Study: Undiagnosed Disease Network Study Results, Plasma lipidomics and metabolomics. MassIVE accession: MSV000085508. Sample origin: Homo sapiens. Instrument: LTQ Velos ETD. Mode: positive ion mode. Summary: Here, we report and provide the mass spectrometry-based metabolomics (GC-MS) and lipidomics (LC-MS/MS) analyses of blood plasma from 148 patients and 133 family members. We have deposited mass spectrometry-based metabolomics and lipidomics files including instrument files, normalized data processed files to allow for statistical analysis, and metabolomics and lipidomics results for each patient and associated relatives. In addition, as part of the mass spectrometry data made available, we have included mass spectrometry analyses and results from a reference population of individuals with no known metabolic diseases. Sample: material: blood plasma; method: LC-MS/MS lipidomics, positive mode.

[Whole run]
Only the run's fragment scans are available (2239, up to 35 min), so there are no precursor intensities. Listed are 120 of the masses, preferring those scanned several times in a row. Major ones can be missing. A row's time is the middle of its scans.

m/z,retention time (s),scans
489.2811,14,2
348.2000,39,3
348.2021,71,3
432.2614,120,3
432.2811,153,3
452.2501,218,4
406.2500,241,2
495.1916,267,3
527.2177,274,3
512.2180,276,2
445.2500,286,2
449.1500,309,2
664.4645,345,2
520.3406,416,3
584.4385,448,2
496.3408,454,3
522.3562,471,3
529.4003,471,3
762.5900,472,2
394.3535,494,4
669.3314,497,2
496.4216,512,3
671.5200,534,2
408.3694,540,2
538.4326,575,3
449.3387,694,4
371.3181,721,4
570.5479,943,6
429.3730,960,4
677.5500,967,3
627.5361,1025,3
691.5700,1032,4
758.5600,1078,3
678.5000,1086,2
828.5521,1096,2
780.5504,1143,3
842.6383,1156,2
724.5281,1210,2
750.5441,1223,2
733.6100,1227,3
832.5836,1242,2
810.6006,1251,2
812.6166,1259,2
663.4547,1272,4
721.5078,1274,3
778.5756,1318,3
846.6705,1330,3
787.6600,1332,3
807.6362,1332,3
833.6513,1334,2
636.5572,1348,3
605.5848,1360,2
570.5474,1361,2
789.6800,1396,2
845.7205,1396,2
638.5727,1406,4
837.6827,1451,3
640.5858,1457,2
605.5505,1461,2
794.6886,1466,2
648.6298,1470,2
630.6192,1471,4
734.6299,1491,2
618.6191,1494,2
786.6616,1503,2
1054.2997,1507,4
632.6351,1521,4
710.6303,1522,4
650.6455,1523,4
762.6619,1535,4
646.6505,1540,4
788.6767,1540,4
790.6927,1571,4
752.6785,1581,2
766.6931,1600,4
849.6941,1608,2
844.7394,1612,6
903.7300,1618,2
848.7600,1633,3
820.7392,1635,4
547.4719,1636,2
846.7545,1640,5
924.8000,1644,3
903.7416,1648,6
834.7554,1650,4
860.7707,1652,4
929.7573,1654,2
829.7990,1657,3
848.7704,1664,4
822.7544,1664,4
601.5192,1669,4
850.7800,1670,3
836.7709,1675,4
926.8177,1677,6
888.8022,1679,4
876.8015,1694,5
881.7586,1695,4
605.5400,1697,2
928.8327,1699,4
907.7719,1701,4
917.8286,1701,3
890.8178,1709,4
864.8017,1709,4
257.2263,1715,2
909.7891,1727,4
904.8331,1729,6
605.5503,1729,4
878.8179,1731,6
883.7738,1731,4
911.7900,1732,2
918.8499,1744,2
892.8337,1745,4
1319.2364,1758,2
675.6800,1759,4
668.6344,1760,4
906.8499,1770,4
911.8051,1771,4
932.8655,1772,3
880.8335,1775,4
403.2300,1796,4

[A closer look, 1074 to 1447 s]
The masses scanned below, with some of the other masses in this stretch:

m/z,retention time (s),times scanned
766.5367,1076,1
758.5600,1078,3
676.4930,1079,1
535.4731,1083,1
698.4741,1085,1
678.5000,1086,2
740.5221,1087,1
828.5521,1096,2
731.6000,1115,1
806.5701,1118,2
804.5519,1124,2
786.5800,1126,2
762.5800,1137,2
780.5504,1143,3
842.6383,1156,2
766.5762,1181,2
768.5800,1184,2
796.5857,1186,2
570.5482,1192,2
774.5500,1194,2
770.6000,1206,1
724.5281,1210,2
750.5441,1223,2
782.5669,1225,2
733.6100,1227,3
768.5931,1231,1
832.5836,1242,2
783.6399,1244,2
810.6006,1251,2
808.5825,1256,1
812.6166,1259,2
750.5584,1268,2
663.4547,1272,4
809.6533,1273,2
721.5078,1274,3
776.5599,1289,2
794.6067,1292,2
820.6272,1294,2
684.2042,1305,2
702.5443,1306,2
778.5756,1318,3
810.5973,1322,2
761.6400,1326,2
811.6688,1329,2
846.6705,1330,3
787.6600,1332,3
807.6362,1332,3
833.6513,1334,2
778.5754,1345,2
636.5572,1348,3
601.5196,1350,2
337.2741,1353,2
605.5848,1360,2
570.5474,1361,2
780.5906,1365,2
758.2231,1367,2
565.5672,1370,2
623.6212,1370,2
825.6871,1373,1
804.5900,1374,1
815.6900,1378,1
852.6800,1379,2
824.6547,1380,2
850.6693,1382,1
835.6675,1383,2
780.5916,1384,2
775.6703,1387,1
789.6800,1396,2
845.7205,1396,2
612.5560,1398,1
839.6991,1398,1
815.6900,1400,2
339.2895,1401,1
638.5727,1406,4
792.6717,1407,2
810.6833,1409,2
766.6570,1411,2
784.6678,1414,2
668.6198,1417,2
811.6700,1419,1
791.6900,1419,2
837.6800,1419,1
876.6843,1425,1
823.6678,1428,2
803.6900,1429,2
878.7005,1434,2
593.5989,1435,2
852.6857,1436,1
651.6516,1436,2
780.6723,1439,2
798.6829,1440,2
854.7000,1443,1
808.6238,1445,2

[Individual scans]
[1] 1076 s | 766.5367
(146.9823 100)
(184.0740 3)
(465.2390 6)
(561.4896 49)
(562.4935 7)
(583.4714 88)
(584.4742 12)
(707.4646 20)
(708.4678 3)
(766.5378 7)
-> Ion C41H78NNaO8P+, likely [M+Na]+ of C41H78NO8P; structure open.
Fragment ions: 766.5378 C41H78NNaO8P+ precursor | 707.4646 C38H69NaO8P+ loss of C3H9N | 561.4896 C36H65O4+ | 465.2390 C23H39NaO6P+ | 146.9823 C2H5NaO4P+

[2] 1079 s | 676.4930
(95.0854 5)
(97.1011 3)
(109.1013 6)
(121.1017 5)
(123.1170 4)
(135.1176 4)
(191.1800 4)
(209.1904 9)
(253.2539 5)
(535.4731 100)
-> [M+H]+ of PE 31:1, C36H70NO8P (rule-based lipid annotation).
Fragment ions: 535.4731 C34H63O4+ | 253.2539 C17H33O+ | 209.1904 C14H25O+ | 191.1800 C14H23+ | 135.1176 C10H15+ | 121.1017 C9H13+ | 109.1013 C8H13+ | 95.0854 C7H11+

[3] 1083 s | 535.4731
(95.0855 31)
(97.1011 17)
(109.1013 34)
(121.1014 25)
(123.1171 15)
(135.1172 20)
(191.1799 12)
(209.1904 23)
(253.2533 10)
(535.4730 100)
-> Composition C34H63O4+; not identified further. Likely class: Glycerolipids.
Fragment ions: 535.4730 C34H63O4+ precursor | 253.2533 C17H33O+ | 209.1904 C14H25O+ | 191.1799 C14H23+ | 135.1172 C10H15+ | 123.1171 C9H15+ | 121.1014 C9H13+ | 109.1013 C8H13+ | 97.1011 C7H13+ | 95.0855 C7H11+

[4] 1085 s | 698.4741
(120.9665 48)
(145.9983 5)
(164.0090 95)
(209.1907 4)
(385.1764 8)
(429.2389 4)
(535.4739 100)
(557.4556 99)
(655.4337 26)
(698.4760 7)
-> Ion C36H70NNaO8P+, likely [M+Na]+ of C36H70NO8P; structure open.
Fragment ions: 698.4760 C36H70NNaO8P+ precursor | 655.4337 C34H65NaO8P+ loss of C2H5N | 557.4556 C34H62NaO4+ | 535.4739 C34H63O4+ | 429.2389 C20H39NaO6P+ | 385.1764 C17H31NaO6P+ | 164.0090 C2H8NNaO4P+ | 145.9983 C2H6NNaO3P+

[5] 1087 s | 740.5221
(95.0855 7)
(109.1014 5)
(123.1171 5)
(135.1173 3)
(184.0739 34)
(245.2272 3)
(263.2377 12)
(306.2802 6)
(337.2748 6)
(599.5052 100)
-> Composition C41H75NO8P+; not identified further. Likely class: Glycerophospholipids.
Fragment ions: 599.5052 C39H67O4+ | 337.2748 C21H37O3+ | 306.2802 C20H36NO+ | 263.2377 C18H31O+ | 184.0739 C5H15NO4P+ | 123.1171 C9H15+ | 109.1014 C8H13+ | 95.0855 C7H11+

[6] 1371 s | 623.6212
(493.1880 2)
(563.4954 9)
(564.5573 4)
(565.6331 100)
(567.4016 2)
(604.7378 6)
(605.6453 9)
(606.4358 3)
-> Reads as inorganic or metal-containing ion. This scan alone may not settle the call.

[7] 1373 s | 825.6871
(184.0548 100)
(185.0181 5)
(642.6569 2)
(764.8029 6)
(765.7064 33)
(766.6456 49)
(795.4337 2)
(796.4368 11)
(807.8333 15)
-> Best ion formula, uncertain: C48H94N2O6P+. This scan alone may not settle the call.

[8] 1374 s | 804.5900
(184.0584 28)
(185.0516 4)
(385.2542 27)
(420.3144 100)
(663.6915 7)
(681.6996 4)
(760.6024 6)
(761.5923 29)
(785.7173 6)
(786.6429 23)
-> Composition C47H83NO7P+; not identified further. Likely class: Glycerophospholipids. This scan alone may not settle the call.
Fragment ions: 760.6024 C46H83NO5P+ loss of CO2 | 385.2542 C28H33O+

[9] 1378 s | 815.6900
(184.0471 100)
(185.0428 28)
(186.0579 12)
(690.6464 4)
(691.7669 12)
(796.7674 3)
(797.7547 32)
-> Best ion formula, uncertain: C47H94N2O6P+. What was isolated is the M+2 isotope of that ion.

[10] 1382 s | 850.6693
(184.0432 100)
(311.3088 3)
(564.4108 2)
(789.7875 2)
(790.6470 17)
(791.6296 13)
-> A weak lead: PC O-42:5, C50H92NO7P, [M+H]+. This scan alone may not settle the call.
Fragment ions: 791.6296 C48H88O6P+ loss of C2H5NO | 790.6470 C48H89NO5P+ loss of C2H4O2

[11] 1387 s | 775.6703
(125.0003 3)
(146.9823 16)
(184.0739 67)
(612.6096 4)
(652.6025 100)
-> Best ion formula, uncertain: C44H92N2O6P+.

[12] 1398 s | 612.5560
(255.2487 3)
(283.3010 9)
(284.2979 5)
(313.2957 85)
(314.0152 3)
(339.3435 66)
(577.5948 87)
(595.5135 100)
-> Best ion formula, uncertain: C37H74NO5+. This scan alone may not settle the call.

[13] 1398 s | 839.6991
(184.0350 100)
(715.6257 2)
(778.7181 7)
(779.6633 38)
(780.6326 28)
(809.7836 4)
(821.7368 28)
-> Best ion formula, uncertain: C49H96N2O6P+. This scan alone may not settle the call.

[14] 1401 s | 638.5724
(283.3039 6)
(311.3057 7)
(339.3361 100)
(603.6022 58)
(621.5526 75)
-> Reads as inorganic or metal-containing ion.

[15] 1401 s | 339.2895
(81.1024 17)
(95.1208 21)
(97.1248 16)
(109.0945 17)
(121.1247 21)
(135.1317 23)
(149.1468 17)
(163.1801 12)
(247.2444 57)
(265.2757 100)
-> Composition C21H39O3+; not identified further. This scan alone may not settle the call.

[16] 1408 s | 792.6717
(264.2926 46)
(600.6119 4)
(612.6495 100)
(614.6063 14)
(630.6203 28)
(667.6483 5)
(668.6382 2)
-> Composition C48H90NO7+; not identified further. This scan alone may not settle the call.

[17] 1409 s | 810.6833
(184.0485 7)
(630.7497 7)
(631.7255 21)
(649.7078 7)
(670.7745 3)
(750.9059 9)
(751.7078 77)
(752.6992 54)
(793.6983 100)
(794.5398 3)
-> Best ion formula, uncertain: C48H92NO8+. This scan alone may not settle the call. Some main peaks are unassigned, so the spectrum may be mixed.

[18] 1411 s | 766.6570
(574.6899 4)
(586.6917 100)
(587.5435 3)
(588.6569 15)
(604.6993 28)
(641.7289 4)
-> Composition C46H88NO7+; not identified further. This scan alone may not settle the call.

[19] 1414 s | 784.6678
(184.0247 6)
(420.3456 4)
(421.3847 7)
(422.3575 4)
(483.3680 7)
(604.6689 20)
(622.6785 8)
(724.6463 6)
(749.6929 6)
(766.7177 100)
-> Composition C46H90NO8+; not identified further. This scan alone may not settle the call. Some main peaks are unassigned, so the spectrum may be mixed.

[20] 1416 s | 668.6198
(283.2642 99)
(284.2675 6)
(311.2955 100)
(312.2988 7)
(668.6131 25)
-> Best ion formula, uncertain: C41H82NO5+.
Fragment ions: 668.6131 C41H82NO5+ precursor | 311.2955 C20H39O2+ | 283.2642 C18H35O2+

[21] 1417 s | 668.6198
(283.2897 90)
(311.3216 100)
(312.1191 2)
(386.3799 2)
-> Best ion formula, uncertain: C41H82NO5+. This scan alone may not settle the call.

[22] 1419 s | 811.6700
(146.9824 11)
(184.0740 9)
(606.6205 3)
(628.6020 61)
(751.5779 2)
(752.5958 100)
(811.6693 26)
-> Probably SM 40:0;O2, C45H93N2O6P, as [M+Na]+.
Fragment ions: 811.6693 C45H93N2NaO6P+ precursor | 752.5958 C42H84NNaO6P+ loss of C3H9N | 146.9824 C2H5NaO4P+

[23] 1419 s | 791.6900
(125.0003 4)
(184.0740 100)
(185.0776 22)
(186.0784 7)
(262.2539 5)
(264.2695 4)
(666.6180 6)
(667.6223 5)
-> Best ion formula, uncertain: C45H94N2O6P+. What was isolated is the M+2 isotope of that ion.

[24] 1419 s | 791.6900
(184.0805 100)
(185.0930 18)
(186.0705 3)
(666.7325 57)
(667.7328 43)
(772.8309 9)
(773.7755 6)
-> Best ion formula, uncertain: C45H94N2O6P+. What was isolated is the M+2 isotope of that ion.

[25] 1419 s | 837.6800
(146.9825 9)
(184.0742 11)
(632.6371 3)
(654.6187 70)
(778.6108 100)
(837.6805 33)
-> Probably SM 42:1;O2, C47H95N2O6P, as [M+Na]+.
Fragment ions: 837.6805 C47H95N2NaO6P+ precursor | 778.6108 C44H86NNaO6P+ loss of C3H9N | 146.9825 C2H5NaO4P+

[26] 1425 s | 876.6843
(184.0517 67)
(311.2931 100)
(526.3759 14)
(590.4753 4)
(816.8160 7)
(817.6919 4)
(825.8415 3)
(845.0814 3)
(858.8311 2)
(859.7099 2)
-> Best ion formula, uncertain: C52H95NO7P+. This scan alone may not settle the call.

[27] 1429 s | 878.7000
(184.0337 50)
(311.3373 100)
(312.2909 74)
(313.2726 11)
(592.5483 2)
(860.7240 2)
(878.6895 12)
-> Best ion formula, uncertain: C52H97NO7P+. This scan alone may not settle the call. Some main peaks are unassigned, so the spectrum may be mixed.

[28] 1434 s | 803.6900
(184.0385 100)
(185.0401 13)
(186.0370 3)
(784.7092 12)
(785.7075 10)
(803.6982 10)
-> Best ion formula, uncertain: C46H94N2O6P+. What was isolated is the M+2 isotope of that ion.

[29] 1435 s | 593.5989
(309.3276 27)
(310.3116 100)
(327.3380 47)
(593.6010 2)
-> [M+H]+ of C38H76N2O2; probably CCCCCCCCCCCCCCCCCC(=O)NCCNC(=O)CCCCCCCCCCCCCCCCC or a near isomer.
Fragment ions: 593.6010 C38H77N2O2+ precursor | 327.3380 C20H43N2O+ | 310.3116 C20H40NO+ | 309.3276 C20H41N2+

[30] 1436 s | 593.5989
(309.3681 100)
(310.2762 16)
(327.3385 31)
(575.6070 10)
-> Best ion formula, uncertain: C38H77N2O2+. Some main peaks are unassigned, so the spectrum may be mixed.

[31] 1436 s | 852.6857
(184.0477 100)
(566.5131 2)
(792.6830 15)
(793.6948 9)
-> Best ion formula, uncertain: C50H95NO7P+. This scan alone may not settle the call.

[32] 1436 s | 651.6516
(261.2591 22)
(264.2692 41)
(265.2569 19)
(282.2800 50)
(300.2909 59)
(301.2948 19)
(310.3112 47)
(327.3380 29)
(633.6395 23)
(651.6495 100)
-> Reads as inorganic or metal-containing ion. This scan alone may not settle the call.

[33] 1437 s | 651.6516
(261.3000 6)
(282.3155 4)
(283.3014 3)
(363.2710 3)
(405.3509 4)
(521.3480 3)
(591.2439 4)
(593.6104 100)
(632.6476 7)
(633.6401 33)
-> Reads as inorganic or metal-containing ion. This scan alone may not settle the call.

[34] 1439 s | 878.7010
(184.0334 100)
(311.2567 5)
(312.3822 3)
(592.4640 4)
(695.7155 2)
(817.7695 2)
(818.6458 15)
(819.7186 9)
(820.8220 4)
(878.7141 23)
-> Best ion formula, uncertain: C52H97NO7P+. This scan alone may not settle the call. Some main peaks are unassigned, so the spectrum may be mixed.

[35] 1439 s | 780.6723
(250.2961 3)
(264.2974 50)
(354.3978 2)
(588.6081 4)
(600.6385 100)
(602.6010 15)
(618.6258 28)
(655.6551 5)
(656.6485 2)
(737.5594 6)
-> Composition C47H90NO7+; not identified further. This scan alone may not settle the call.

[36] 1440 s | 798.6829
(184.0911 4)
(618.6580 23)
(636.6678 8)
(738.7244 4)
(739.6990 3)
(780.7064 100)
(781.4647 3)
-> Composition C47H92NO8+; not identified further. This scan alone may not settle the call. Some main peaks are unassigned, so the spectrum may be mixed.

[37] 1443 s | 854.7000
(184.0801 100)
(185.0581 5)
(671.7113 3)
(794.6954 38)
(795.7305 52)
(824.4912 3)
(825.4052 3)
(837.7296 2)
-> Best ion formula, uncertain: C50H97NO7P+. This scan alone may not settle the call.

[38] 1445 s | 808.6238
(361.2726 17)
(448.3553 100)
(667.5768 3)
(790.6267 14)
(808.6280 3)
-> Composition C47H87NO7P+; not identified further. This scan alone may not settle the call.
Fragment ions: 808.6280 C47H87NO7P+ precursor | 448.3553 C24H51NO4P+

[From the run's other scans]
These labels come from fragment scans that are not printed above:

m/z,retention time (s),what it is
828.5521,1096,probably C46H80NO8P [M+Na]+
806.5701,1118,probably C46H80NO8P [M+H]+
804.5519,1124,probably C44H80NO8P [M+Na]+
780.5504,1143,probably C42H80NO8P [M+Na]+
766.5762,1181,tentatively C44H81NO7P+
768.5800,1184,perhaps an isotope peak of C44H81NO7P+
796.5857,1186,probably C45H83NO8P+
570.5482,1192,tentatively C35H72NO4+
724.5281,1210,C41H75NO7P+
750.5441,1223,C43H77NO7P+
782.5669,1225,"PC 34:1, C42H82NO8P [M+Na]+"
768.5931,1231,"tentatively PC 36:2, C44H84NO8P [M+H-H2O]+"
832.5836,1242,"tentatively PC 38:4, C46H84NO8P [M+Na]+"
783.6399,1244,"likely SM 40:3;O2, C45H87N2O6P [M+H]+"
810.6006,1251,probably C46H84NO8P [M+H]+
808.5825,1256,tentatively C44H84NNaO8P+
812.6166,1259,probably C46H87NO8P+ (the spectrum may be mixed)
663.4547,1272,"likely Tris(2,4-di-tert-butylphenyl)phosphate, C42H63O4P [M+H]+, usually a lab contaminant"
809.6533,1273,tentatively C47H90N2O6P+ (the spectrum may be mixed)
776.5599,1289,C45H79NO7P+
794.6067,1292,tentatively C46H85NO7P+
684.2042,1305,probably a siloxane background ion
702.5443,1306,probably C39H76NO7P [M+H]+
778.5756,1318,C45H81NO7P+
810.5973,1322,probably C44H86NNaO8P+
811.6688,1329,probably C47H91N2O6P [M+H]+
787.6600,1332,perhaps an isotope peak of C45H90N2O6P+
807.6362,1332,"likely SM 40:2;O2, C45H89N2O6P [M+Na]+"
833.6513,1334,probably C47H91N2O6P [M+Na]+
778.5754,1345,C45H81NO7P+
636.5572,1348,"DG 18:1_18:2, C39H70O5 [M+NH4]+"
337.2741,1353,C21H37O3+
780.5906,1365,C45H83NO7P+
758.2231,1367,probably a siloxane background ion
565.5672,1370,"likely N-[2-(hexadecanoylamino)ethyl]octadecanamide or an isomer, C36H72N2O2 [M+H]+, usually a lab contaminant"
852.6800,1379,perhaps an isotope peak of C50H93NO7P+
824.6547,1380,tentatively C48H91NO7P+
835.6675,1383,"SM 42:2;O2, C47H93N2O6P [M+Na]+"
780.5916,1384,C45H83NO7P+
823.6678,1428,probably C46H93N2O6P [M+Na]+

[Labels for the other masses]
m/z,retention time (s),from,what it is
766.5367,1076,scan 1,probably C41H78NO8P [M+Na]+
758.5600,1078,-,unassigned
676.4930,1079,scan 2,"PE 31:1, C36H70NO8P [M+H]+"
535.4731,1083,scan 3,C34H63O4+
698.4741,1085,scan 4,probably C36H70NO8P [M+Na]+
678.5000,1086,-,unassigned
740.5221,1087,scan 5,C41H75NO8P+
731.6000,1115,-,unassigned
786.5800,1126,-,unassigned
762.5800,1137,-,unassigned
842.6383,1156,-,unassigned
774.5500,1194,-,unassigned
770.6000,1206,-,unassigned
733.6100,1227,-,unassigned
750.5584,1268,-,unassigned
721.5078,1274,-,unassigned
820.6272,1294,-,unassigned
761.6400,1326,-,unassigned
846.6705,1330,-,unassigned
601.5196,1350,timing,probably [M+H-H2O]+ of the molecule that gives 636.5572 (DG 18:1_18:2)
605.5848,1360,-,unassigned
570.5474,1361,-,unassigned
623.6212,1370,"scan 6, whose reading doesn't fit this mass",unassigned
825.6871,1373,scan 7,tentatively C48H94N2O6P+
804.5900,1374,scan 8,probably C47H83NO7P+
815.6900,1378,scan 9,perhaps an isotope peak of C47H94N2O6P+
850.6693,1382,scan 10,"tentatively PC O-42:5, C50H92NO7P [M+H]+"
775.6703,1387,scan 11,tentatively C44H92N2O6P+
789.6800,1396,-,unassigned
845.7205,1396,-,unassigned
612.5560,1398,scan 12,tentatively C37H74NO5+
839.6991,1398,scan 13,tentatively C49H96N2O6P+
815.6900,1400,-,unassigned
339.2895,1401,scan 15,probably C21H39O3+
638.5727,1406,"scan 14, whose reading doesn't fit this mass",unassigned
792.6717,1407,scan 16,probably C48H90NO7+
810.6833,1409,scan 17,tentatively C48H92NO8+ (the spectrum may be mixed)
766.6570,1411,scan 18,probably C46H88NO7+
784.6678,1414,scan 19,probably C46H90NO8+ (the spectrum may be mixed)
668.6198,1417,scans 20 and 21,tentatively C41H82NO5+
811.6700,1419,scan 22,"likely SM 40:0;O2, C45H93N2O6P [M+Na]+"
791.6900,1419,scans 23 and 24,perhaps an isotope peak of C45H94N2O6P+
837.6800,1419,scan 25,"likely SM 42:1;O2, C47H95N2O6P [M+Na]+"
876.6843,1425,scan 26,tentatively C52H95NO7P+
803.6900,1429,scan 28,perhaps an isotope peak of C46H94N2O6P+
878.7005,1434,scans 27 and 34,tentatively C52H97NO7P+ (the spectrum may be mixed)
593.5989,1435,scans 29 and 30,"likely CCCCCCCCCCCCCCCCCC(=O)NCCNC(=O)CCCCCCCCCCCCCCCCC or an isomer, C38H76N2O2 [M+H]+, usually a lab contaminant"
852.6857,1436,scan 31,tentatively C50H95NO7P+
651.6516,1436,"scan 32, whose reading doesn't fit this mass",unassigned
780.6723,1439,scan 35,probably C47H90NO7+
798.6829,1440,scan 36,probably C47H92NO8+ (the spectrum may be mixed)
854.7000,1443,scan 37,tentatively C50H97NO7P+
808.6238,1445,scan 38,probably C47H87NO7P+

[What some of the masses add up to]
- At 1348 s, 2 masses probably come from one molecule, DG 18:1_18:2 (C39H70O5): 636.5572 [M+NH4]+ and 601.5196 [M+H-H2O]+.